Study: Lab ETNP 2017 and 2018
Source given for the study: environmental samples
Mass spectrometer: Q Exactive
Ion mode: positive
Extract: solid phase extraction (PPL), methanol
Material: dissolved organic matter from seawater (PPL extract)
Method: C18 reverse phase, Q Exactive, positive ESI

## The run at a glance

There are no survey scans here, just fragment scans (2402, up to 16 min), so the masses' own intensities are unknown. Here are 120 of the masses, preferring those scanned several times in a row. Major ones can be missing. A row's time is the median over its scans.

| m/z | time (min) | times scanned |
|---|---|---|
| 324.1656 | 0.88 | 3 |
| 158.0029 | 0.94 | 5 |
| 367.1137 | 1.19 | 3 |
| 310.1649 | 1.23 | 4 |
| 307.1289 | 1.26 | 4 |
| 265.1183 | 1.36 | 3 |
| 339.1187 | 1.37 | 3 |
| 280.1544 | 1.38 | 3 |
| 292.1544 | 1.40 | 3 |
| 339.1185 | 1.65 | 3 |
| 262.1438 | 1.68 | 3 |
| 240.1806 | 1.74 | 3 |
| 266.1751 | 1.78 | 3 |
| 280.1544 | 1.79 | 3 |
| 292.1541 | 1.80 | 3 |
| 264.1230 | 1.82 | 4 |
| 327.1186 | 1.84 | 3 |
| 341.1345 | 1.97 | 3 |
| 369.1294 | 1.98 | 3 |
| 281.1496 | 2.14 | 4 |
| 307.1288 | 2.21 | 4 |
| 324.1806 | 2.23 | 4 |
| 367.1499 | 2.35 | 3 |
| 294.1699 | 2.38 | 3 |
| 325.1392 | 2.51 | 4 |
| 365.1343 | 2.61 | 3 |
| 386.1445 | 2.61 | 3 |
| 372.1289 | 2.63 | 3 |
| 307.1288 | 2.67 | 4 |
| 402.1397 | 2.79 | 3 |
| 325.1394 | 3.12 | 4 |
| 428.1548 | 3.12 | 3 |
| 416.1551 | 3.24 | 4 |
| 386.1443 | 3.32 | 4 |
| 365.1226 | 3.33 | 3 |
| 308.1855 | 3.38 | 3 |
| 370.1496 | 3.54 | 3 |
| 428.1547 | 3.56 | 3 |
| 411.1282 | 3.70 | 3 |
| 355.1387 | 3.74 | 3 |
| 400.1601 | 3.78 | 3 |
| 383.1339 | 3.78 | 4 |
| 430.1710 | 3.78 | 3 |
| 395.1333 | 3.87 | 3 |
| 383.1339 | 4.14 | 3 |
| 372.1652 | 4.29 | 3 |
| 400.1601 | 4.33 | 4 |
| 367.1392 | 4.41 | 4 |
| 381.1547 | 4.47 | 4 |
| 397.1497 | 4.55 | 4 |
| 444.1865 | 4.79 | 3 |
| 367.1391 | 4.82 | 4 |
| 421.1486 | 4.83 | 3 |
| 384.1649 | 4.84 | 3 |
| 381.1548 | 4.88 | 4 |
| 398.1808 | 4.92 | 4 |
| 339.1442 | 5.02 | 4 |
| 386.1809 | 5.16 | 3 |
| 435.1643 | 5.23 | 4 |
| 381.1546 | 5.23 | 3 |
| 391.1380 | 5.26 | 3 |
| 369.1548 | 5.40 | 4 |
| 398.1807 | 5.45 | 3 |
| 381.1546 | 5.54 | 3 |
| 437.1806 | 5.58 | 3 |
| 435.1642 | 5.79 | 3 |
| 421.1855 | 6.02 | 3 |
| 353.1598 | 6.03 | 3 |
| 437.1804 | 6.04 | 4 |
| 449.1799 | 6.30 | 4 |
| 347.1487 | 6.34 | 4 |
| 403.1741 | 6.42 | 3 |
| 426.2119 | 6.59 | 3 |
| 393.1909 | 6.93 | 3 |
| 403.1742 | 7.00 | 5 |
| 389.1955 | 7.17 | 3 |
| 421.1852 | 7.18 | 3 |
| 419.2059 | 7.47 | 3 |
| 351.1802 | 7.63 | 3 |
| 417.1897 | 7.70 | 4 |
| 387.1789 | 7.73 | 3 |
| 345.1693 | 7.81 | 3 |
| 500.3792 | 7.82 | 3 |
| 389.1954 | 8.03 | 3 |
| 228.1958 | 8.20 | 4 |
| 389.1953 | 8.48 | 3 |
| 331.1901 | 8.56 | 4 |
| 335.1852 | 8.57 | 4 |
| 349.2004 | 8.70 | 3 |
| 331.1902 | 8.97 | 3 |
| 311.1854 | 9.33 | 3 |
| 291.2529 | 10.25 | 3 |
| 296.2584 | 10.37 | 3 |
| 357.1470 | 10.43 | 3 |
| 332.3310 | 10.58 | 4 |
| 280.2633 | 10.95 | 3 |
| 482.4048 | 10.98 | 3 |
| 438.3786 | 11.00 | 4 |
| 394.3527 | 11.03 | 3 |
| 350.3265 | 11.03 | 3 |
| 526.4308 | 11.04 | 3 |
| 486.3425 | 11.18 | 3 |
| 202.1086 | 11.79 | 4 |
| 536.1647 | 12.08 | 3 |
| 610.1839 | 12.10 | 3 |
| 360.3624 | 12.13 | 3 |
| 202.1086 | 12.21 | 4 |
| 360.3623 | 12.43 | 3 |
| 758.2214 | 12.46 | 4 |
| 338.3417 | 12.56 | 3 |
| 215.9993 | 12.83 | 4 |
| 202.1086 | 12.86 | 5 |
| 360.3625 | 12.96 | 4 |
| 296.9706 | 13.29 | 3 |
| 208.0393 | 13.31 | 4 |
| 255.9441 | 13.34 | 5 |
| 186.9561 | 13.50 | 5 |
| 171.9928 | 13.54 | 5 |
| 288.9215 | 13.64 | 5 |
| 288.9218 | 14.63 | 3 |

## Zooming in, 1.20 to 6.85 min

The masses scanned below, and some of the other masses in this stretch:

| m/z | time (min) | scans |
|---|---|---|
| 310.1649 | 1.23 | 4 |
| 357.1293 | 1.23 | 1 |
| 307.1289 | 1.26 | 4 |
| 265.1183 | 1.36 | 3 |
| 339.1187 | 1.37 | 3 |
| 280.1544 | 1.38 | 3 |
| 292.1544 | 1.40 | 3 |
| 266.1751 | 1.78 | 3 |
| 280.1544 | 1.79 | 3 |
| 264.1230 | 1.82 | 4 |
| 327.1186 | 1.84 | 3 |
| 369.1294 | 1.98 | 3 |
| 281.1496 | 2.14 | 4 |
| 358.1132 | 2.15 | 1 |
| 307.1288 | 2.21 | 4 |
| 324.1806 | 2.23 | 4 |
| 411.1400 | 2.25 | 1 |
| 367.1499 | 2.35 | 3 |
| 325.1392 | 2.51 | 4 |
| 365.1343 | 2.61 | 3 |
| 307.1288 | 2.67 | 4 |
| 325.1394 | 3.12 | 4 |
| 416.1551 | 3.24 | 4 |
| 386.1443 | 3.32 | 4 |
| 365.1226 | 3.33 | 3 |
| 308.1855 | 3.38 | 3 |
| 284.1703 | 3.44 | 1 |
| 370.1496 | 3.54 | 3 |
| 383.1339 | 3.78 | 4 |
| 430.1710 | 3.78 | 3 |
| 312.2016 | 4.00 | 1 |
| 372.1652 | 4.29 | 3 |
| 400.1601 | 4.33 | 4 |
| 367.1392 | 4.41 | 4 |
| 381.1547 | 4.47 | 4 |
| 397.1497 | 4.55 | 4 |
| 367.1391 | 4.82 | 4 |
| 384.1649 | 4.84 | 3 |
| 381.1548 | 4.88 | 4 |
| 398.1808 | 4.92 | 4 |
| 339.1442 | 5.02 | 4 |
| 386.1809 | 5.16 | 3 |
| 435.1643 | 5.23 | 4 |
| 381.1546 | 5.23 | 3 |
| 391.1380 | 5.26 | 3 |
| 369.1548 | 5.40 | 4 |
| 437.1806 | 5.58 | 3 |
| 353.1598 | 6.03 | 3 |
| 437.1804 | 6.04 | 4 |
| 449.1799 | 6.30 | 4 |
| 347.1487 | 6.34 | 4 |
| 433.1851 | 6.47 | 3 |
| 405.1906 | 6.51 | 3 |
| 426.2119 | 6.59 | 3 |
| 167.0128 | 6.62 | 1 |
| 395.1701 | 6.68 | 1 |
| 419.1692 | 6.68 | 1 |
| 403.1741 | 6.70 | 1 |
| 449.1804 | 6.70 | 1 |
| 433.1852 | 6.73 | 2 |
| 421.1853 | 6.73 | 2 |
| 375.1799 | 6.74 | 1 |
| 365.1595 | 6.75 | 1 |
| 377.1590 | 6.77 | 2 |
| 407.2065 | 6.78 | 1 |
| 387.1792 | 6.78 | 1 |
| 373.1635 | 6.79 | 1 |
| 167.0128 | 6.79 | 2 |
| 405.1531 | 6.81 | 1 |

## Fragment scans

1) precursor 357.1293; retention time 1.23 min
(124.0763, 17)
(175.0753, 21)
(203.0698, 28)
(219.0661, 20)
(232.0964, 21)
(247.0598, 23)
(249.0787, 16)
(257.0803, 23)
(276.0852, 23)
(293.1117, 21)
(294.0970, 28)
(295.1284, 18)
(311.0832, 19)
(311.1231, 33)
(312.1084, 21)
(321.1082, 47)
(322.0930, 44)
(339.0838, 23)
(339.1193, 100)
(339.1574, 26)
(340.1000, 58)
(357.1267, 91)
Ion formula probably C15H21N2O8+. (p = 0.88).
Assigned peaks:
- 357.1267 C15H21N2O8+ (precursor)
- 339.1193 C15H19N2O7+
- 322.0930 C15H16NO7+
- 321.1082 C15H17N2O6+
- 312.1084 C14H18NO7+
- 311.1231 C14H19N2O6+
- 295.1284 C14H19N2O5+
- 294.0970 C14H16NO6+
- 247.0598 C13H11O5+
- 232.0964 C13H14NO3+
- 219.0661 C12H11O4+
- 203.0698 C12H11O3+
- 175.0753 C11H11O2+
- 124.0763 C7H10NO+

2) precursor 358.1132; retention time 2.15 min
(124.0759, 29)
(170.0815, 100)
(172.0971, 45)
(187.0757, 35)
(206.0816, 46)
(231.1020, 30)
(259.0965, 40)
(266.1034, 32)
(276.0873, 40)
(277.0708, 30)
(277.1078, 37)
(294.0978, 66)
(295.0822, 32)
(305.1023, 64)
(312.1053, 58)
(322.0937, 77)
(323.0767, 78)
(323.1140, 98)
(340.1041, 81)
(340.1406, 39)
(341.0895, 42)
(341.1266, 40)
The ion is C15H20NO9+. (p = 0.99).
Assigned peaks:
- 323.0767 C15H15O8+
- 295.0822 C14H15O7+
- 294.0978 C14H16NO6+
- 277.0708 C14H13O6+
- 276.0873 C14H14NO5+
- 266.1034 C13H16NO5+
- 231.1020 C14H15O3+
- 206.0816 C11H12NO3+
- 187.0757 C12H11O2+
- 172.0971 C8H14NO3+
- 170.0815 C8H12NO3+
- 124.0759 C7H10NO+

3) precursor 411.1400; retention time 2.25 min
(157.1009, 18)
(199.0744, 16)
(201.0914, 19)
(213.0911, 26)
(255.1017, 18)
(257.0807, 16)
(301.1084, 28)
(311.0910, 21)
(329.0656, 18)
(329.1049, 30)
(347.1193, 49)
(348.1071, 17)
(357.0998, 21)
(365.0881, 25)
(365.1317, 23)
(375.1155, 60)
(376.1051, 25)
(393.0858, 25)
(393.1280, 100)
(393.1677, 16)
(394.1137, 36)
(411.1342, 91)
Mass differences fit NH3 to 394.1137. Small ions: 157.1009 C12H13+.

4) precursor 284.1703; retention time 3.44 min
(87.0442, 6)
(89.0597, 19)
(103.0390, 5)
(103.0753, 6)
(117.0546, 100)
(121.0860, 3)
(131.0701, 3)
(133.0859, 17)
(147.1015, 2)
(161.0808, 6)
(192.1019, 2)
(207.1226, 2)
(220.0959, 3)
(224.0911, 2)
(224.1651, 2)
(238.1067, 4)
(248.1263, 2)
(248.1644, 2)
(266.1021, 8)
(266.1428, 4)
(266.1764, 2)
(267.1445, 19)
C11H26NO7+; most likely C11H22O7 as [M+NH4]+. No structure assigned. (p = 0.99). Class: Carboxylic acids and derivatives.
Assigned peaks:
- 267.1445 C11H23O7+
- 133.0859 C6H13O3+
- 117.0546 C5H9O3+
- 103.0753 C5H11O2+
- 103.0390 C4H7O3+
- 89.0597 C4H9O2+
- 87.0442 C4H7O2+

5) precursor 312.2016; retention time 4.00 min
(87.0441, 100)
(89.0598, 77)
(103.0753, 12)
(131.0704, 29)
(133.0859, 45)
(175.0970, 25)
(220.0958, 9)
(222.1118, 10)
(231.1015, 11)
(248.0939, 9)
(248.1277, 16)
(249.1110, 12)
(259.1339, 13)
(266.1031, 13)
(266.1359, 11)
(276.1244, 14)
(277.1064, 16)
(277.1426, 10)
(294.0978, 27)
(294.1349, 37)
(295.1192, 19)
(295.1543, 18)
C13H30NO7+; most likely C13H26O7 as [M+NH4]+. No structure assigned. (p = 0.96).
Assigned peaks:
- 133.0859 C6H13O3+
- 131.0704 C6H11O3+
- 103.0753 C5H11O2+
- 89.0598 C4H9O2+
- 87.0441 C4H7O2+
Possible structures for C13H26O7 [M+NH4]+ (probability):
- COCCOCCOCCOCCOCCC(=O)OC: 0.10
- something else: 0.90

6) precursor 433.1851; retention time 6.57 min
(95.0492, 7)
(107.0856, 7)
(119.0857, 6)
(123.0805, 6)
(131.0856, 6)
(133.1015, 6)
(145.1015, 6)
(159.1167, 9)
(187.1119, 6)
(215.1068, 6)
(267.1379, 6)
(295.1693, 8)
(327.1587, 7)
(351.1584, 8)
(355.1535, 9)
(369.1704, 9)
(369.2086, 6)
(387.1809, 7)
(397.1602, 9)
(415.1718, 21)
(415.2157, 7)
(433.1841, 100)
Ion formula probably C23H29O8+. (p = 0.81).
Assigned peaks:
- 433.1841 C23H29O8+ (precursor)
- 387.1809 C22H27O6+
- 369.1704 C22H25O5+
- 355.1535 C21H23O5+
- 351.1584 C22H23O4+
- 327.1587 C20H23O4+
- 295.1693 C20H23O2+
- 267.1379 C18H19O2+
- 215.1068 C14H15O2+
- 187.1119 C13H15O+
- 159.1167 C12H15+
- 145.1015 C11H13+
- 133.1015 C10H13+
- 131.0856 C10H11+
- 123.0805 C8H11O+
- 119.0857 C9H11+
- 107.0856 C8H11+
- 95.0492 C6H7O+

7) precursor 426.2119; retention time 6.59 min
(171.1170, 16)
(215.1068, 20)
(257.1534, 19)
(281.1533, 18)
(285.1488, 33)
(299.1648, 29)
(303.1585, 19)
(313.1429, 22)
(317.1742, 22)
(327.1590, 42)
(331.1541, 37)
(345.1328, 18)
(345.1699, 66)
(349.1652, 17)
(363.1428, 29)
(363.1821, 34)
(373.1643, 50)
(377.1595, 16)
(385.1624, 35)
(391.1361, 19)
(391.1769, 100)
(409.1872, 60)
C21H32NO8+; most likely C21H28O8 as [M+NH4]+. No structure assigned. (p = 0.94).
Assigned peaks:
- 409.1872 C21H29O8+
- 377.1595 C20H25O7+
- 373.1643 C21H25O6+
- 363.1428 C19H23O7+
- 349.1652 C19H25O6+
- 345.1699 C20H25O5+
- 345.1328 C19H21O6+
- 331.1541 C19H23O5+
- 327.1590 C20H23O4+
- 317.1742 C19H25O4+
- 313.1429 C19H21O4+
- 303.1585 C18H23O4+
- 299.1648 C19H23O3+
- 285.1488 C18H21O3+
- 281.1533 C19H21O2+
- 257.1534 C17H21O2+
- 215.1068 C14H15O2+
- 171.1170 C13H15+

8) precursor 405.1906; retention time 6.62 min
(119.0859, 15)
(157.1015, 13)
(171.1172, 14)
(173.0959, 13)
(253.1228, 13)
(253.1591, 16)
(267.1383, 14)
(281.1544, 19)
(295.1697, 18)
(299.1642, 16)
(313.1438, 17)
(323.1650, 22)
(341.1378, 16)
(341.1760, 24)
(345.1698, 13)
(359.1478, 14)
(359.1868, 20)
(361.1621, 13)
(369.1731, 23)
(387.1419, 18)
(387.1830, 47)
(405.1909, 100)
C22H29O7+; most likely C22H28O7 as [M+H]+. No structure assigned. (p = 0.84).
Assigned peaks:
- 405.1909 C22H29O7+ (precursor)
- 345.1698 C20H25O5+
- 341.1760 C21H25O4+
- 341.1378 C20H21O5+
- 323.1650 C21H23O3+
- 313.1438 C19H21O4+
- 299.1642 C19H23O3+
- 295.1697 C20H23O2+
- 281.1544 C19H21O2+
- 267.1383 C18H19O2+
- 253.1591 C18H21O+
- 253.1228 C17H17O2+
- 173.0959 C12H13O+
- 171.1172 C13H15+
- 157.1015 C12H13+
- 119.0859 C9H11+

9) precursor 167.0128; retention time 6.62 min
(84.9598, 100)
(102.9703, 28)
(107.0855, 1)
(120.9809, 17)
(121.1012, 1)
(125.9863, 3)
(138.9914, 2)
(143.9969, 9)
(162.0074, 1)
Likely inorganic or metal-containing ion. (p = 0.80)

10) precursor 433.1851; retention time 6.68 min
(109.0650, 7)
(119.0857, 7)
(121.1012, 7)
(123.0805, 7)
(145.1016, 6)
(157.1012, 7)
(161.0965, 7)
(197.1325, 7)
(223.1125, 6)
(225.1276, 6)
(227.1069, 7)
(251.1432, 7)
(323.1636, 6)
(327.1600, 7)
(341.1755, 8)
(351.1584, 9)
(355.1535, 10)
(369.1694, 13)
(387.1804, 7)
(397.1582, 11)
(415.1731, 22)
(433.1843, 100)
C23H29O8+; most likely C23H28O8 as [M+H]+. No structure assigned. (p = 0.83).
Assigned peaks:
- 433.1843 C23H29O8+ (precursor)
- 387.1804 C22H27O6+
- 369.1694 C22H25O5+
- 355.1535 C21H23O5+
- 351.1584 C22H23O4+
- 341.1755 C21H25O4+
- 327.1600 C20H23O4+
- 323.1636 C21H23O3+
- 251.1432 C18H19O+
- 227.1069 C15H15O2+
- 225.1276 C16H17O+
- 223.1125 C16H15O+
- 197.1325 C15H17+
- 161.0965 C11H13O+
- 157.1012 C12H13+
- 145.1016 C11H13+
- 123.0805 C8H11O+
- 121.1012 C9H13+
- 119.0857 C9H11+
- 109.0650 C7H9O+
Possible structures for C23H28O8 [M+H]+ (probability):
- CC1(C)OC(=O)C=CC2(C)C1CC(=O)C1(C)C2CCC2(C)C(C(=O)O)OC(=O)C3OC321: 0.19
- something else: 0.81

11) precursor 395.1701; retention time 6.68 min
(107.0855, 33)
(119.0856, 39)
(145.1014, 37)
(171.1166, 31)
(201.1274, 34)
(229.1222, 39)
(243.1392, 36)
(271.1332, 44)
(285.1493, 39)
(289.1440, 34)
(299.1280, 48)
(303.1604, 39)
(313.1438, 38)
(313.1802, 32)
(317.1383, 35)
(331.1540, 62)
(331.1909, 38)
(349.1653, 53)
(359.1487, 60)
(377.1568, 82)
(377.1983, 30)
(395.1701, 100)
C20H27O8+; most likely C20H26O8 as [M+H]+. No structure assigned. (p = 0.87).
Assigned peaks:
- 395.1701 C20H27O8+ (precursor)
- 359.1487 C20H23O6+
- 349.1653 C19H25O6+
- 331.1540 C19H23O5+
- 317.1383 C18H21O5+
- 313.1438 C19H21O4+
- 299.1280 C18H19O4+
- 289.1440 C17H21O4+
- 285.1493 C18H21O3+
- 271.1332 C17H19O3+
- 229.1222 C15H17O2+
- 201.1274 C14H17O+
- 171.1166 C13H15+
- 145.1014 C11H13+
- 119.0856 C9H11+
- 107.0855 C8H11+

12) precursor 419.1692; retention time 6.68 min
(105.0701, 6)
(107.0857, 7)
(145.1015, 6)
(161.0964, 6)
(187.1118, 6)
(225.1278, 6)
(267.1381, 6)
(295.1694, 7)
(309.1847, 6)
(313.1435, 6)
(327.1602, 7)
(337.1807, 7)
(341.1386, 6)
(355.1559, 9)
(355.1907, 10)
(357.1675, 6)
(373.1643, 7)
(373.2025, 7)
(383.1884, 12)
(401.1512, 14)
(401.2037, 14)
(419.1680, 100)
The ion is C22H27O8+. This scan alone may not settle the call. (p = 0.94).
Assigned peaks:
- 419.1680 C22H27O8+ (precursor)
- 373.1643 C21H25O6+
- 341.1386 C20H21O5+
- 327.1602 C20H23O4+
- 313.1435 C19H21O4+
- 295.1694 C20H23O2+
- 267.1381 C18H19O2+
- 225.1278 C16H17O+
- 187.1118 C13H15O+
- 161.0964 C11H13O+
- 145.1015 C11H13+
- 107.0857 C8H11+
- 105.0701 C8H9+

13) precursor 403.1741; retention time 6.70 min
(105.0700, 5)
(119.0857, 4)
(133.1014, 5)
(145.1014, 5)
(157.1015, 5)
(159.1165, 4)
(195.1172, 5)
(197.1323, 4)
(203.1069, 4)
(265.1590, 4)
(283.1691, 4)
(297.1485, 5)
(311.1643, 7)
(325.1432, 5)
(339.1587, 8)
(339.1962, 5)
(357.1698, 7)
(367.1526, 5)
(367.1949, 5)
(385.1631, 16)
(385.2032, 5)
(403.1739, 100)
Ion formula probably C22H27O7+. This scan alone may not settle the call. (p = 0.86).
Assigned peaks:
- 403.1739 C22H27O7+ (precursor)
- 357.1698 C21H25O5+
- 339.1587 C21H23O4+
- 325.1432 C20H21O4+
- 311.1643 C20H23O3+
- 297.1485 C19H21O3+
- 283.1691 C19H23O2+
- 265.1590 C19H21O+
- 203.1069 C13H15O2+
- 197.1323 C15H17+
- 195.1172 C15H15+
- 159.1165 C12H15+
- 157.1015 C12H13+
- 145.1014 C11H13+
- 133.1014 C10H13+
- 119.0857 C9H11+
- 105.0700 C8H9+

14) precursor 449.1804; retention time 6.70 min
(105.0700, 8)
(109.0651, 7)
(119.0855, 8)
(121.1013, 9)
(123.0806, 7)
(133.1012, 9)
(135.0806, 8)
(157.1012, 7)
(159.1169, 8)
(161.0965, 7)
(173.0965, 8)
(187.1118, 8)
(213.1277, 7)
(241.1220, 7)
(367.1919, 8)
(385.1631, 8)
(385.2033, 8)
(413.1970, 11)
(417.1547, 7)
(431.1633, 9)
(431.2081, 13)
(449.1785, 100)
Ion formula probably C23H29O9+. This scan alone may not settle the call. (p = 0.79).
Assigned peaks:
- 449.1785 C23H29O9+ (precursor)
- 417.1547 C22H25O8+
- 241.1220 C16H17O2+
- 213.1277 C15H17O+
- 187.1118 C13H15O+
- 173.0965 C12H13O+
- 161.0965 C11H13O+
- 159.1169 C12H15+
- 157.1012 C12H13+
- 135.0806 C9H11O+
- 133.1012 C10H13+
- 123.0806 C8H11O+
- 121.1013 C9H13+
- 119.0855 C9H11+
- 109.0651 C7H9O+
- 105.0700 C8H9+

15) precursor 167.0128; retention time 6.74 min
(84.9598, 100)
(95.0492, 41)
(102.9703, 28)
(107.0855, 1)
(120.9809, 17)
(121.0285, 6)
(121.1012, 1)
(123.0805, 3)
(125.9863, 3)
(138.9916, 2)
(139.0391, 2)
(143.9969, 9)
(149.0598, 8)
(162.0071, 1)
Likely inorganic or metal-containing ion. (p = 0.80)

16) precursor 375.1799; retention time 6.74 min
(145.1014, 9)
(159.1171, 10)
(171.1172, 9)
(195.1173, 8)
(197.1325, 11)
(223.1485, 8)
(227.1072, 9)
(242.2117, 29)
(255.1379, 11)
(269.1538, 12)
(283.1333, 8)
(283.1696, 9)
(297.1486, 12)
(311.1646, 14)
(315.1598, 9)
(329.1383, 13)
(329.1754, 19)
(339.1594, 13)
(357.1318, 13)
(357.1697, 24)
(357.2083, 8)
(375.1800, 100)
Ion formula probably C21H27O6+. (p = 0.79).
Assigned peaks:
- 375.1800 C21H27O6+ (precursor)
- 357.1697 C21H25O5+
- 339.1594 C21H23O4+
- 329.1754 C20H25O4+
- 329.1383 C19H21O5+
- 315.1598 C19H23O4+
- 311.1646 C20H23O3+
- 297.1486 C19H21O3+
- 283.1696 C19H23O2+
- 283.1333 C18H19O3+
- 269.1538 C18H21O2+
- 255.1379 C17H19O2+
- 227.1072 C15H15O2+
- 223.1485 C17H19+
- 197.1325 C15H17+
- 195.1173 C15H15+
- 171.1172 C13H15+
- 159.1171 C12H15+
- 145.1014 C11H13+

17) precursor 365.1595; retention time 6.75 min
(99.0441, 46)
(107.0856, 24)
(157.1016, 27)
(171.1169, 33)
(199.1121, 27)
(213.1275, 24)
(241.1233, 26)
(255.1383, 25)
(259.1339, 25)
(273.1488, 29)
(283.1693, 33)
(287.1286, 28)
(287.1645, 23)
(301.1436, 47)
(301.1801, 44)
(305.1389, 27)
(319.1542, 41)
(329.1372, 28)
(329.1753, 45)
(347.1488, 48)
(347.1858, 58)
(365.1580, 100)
C19H25O7+; most likely C19H24O7 as [M+H]+. No structure assigned. (p = 0.90).
Assigned peaks:
- 365.1580 C19H25O7+ (precursor)
- 347.1488 C19H23O6+
- 319.1542 C18H23O5+
- 305.1389 C17H21O5+
- 301.1436 C18H21O4+
- 287.1645 C18H23O3+
- 287.1286 C17H19O4+
- 273.1488 C17H21O3+
- 259.1339 C16H19O3+
- 255.1383 C17H19O2+
- 241.1233 C16H17O2+
- 213.1275 C15H17O+
- 199.1121 C14H15O+
- 171.1169 C13H15+
- 157.1016 C12H13+
- 107.0856 C8H11+
- 99.0441 C5H7O2+

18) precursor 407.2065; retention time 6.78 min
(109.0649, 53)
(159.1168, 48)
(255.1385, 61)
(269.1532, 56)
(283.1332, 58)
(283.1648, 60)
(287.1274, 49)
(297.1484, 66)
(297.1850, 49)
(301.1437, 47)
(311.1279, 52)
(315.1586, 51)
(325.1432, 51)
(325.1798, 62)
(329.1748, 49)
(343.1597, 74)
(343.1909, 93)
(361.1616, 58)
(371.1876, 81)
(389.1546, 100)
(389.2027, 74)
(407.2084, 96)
C22H31O7+; most likely C22H30O7 as [M+H]+. No structure assigned. This scan alone may not settle the call. (p = 0.79).
Assigned peaks:
- 407.2084 C22H31O7+ (precursor)
- 343.1909 C21H27O4+
- 329.1748 C20H25O4+
- 325.1798 C21H25O3+
- 325.1432 C20H21O4+
- 315.1586 C19H23O4+
- 311.1279 C19H19O4+
- 301.1437 C18H21O4+
- 297.1850 C20H25O2+
- 297.1484 C19H21O3+
- 287.1274 C17H19O4+
- 269.1532 C18H21O2+
- 255.1385 C17H19O2+
- 159.1168 C12H15+
- 109.0649 C7H9O+

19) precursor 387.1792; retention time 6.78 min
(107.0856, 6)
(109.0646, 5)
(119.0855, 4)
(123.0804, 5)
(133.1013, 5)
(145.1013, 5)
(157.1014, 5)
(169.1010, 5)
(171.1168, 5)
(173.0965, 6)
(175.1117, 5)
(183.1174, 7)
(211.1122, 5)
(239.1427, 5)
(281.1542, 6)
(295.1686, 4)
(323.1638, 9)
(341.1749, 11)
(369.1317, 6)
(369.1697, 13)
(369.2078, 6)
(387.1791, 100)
Ion formula probably C22H27O6+. (p = 0.62).
Assigned peaks:
- 387.1791 C22H27O6+ (precursor)
- 369.1697 C22H25O5+
- 341.1749 C21H25O4+
- 323.1638 C21H23O3+
- 295.1686 C20H23O2+
- 281.1542 C19H21O2+
- 239.1427 C17H19O+
- 211.1122 C15H15O+
- 183.1174 C14H15+
- 175.1117 C12H15O+
- 173.0965 C12H13O+
- 171.1168 C13H15+
- 169.1010 C13H13+
- 157.1014 C12H13+
- 145.1013 C11H13+
- 133.1013 C10H13+
- 123.0804 C8H11O+
- 119.0855 C9H11+
- 109.0646 C7H9O+
- 107.0856 C8H11+

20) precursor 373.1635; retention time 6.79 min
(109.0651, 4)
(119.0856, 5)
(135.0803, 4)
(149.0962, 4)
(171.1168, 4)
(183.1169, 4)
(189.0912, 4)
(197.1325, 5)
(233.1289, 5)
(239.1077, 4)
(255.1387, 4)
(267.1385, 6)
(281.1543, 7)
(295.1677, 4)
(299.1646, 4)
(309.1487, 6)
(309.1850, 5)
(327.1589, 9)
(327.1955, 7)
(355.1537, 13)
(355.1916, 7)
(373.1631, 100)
Ion formula probably C19H26NaO6+. This ion alone may not settle the call. (p = 0.64).
Assigned peaks:
- 373.1631 C19H26NaO6+ (precursor)
- 299.1646 C19H23O3+
- 295.1677 C18H24NaO2+
- 281.1543 C19H21O2+
- 267.1385 C18H19O2+
- 255.1387 C17H19O2+
- 239.1077 C16H15O2+
- 197.1325 C15H17+
- 189.0912 C12H13O2+
- 183.1169 C14H15+
- 171.1168 C13H15+
- 149.0962 C10H13O+
- 135.0803 C9H11O+
- 119.0856 C9H11+
- 109.0651 C7H9O+

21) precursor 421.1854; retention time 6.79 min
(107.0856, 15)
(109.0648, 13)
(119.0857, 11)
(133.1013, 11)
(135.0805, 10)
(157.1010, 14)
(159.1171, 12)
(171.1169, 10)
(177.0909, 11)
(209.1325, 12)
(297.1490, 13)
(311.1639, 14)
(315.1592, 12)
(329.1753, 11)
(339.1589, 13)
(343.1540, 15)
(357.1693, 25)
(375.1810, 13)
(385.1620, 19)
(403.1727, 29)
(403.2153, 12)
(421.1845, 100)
C22H29O8+; most likely C22H28O8 as [M+H]+. No structure assigned. (p = 0.84).
Assigned peaks:
- 421.1845 C22H29O8+ (precursor)
- 375.1810 C21H27O6+
- 357.1693 C21H25O5+
- 343.1540 C20H23O5+
- 339.1589 C21H23O4+
- 329.1753 C20H25O4+
- 315.1592 C19H23O4+
- 311.1639 C20H23O3+
- 297.1490 C19H21O3+
- 209.1325 C16H17+
- 177.0909 C11H13O2+
- 171.1169 C13H15+
- 159.1171 C12H15+
- 157.1010 C12H13+
- 135.0805 C9H11O+
- 133.1013 C10H13+
- 119.0857 C9H11+
- 109.0648 C7H9O+
- 107.0856 C8H11+

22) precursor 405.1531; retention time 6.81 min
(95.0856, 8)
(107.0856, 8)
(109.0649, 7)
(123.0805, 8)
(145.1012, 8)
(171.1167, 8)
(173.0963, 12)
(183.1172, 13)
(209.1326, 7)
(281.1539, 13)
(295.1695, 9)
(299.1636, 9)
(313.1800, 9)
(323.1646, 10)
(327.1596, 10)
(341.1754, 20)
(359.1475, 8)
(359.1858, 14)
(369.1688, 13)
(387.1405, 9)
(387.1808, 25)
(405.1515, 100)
Mass differences fit CH2O2 to 359.1475. Small ions: 171.1167 C13H15+, 145.1012 C11H13+, 123.0805 C8H11O+, 109.0649 C7H9O+, 107.0856 C8H11+, 95.0856 C7H11+.

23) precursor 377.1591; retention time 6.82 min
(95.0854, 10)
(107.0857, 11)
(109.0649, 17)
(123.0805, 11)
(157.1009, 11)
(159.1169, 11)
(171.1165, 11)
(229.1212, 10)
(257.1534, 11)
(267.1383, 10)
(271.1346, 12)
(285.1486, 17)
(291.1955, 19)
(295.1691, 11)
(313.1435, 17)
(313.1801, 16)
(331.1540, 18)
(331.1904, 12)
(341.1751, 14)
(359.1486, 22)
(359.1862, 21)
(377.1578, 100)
C20H25O7+; most likely C20H24O7 as [M+H]+. No structure assigned. (p = 0.75).
Assigned peaks:
- 377.1578 C20H25O7+ (precursor)
- 359.1486 C20H23O6+
- 331.1540 C19H23O5+
- 313.1435 C19H21O4+
- 285.1486 C18H21O3+
- 267.1383 C18H19O2+
- 257.1534 C17H21O2+
- 171.1165 C13H15+
- 159.1169 C12H15+
- 157.1009 C12H13+
- 123.0805 C8H11O+
- 109.0649 C7H9O+
- 107.0857 C8H11+
- 95.0854 C7H11+

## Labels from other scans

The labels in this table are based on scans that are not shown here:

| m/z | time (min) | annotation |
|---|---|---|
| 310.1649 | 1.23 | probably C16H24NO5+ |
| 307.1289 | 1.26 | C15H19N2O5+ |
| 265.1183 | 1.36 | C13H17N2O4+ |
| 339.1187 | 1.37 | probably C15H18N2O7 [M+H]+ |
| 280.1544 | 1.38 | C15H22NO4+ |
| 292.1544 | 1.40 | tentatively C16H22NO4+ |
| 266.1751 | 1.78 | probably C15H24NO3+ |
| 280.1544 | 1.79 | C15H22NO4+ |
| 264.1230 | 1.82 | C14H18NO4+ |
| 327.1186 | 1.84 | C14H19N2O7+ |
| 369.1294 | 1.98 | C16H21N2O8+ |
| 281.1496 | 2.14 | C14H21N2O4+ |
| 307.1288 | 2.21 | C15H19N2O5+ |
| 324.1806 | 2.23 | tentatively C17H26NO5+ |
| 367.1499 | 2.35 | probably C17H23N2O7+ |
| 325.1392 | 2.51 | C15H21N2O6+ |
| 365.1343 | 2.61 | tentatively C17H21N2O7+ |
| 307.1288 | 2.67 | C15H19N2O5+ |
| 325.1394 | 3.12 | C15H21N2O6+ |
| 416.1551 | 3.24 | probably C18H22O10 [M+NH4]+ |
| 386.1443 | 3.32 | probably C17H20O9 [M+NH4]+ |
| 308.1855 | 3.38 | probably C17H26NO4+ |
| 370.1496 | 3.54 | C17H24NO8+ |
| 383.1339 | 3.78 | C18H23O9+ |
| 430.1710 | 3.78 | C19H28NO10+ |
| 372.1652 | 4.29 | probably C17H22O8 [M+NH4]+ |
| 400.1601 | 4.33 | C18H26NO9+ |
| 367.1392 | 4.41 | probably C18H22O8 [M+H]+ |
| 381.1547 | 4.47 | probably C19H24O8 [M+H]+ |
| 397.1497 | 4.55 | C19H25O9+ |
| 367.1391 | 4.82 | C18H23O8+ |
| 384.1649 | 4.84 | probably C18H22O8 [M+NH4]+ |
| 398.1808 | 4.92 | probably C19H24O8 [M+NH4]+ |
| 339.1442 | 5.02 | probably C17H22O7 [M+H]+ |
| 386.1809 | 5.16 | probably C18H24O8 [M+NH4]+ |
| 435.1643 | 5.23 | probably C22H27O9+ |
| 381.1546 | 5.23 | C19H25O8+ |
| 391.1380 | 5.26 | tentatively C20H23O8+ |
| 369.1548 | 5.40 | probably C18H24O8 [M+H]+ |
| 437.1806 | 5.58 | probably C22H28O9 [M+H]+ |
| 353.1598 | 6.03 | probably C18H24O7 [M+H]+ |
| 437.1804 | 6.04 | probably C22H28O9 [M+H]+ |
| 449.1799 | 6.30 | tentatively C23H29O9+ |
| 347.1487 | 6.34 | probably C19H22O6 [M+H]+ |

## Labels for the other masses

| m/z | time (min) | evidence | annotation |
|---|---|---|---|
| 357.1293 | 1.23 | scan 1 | tentatively C15H21N2O8+ |
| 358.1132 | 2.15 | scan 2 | C15H20NO9+ |
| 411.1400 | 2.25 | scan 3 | unlabelled |
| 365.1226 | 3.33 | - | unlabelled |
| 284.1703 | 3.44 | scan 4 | probably C11H22O7 [M+NH4]+, in a PEG-type series, so probably a contaminant |
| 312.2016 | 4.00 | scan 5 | probably C13H26O7 [M+NH4]+ |
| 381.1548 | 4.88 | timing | probably [M+H]+ of the molecule that gives 398.1808 (C19H24O8) |
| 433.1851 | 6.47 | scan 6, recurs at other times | tentatively C23H29O8+ (perhaps background, or a peak's tail) |
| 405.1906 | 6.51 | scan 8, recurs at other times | probably C22H28O7 [M+H]+ (perhaps background, or a peak's tail) |
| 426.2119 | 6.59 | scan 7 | probably C21H28O8 [M+NH4]+ |
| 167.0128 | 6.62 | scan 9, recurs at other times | probably an inorganic or metal-containing ion (perhaps background, or a peak's tail) |
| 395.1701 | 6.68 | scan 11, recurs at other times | probably C20H26O8 [M+H]+ (perhaps background, or a peak's tail) |
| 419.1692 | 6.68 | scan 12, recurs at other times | probably C22H27O8+ (perhaps background, or a peak's tail) |
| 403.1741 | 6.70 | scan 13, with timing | probably [M+H-H2O]+ of the molecule that gives 421.1853 (C22H28O8) |
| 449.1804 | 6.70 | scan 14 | tentatively C23H29O9+ |
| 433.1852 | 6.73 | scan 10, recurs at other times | probably C23H28O8 [M+H]+ (perhaps background, or a peak's tail) |
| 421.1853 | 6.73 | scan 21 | probably C22H28O8 [M+H]+ |
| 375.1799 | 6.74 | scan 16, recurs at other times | tentatively C21H27O6+ (perhaps background, or a peak's tail) |
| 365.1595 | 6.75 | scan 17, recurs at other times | probably C19H24O7 [M+H]+ (perhaps background, or a peak's tail) |
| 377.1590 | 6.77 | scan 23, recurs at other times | probably C20H24O7 [M+H]+ (perhaps background, or a peak's tail) |
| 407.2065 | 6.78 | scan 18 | probably C22H30O7 [M+H]+ |
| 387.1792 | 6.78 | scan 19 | tentatively C22H27O6+ |
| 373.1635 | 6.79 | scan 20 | tentatively C19H26NaO6+ |
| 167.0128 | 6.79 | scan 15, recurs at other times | probably an inorganic or metal-containing ion (perhaps background, or a peak's tail) |
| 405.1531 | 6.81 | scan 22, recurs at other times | unlabelled (perhaps background, or a peak's tail) |

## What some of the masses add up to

- At 4.92 min, 2 masses probably come from one molecule, C19H24O8: 398.1808 [M+NH4]+ and 381.1548 [M+H]+.
- At 6.73 min, 2 masses probably come from one molecule, C22H28O8: 421.1853 [M+H]+ and 403.1741 [M+H-H2O]+.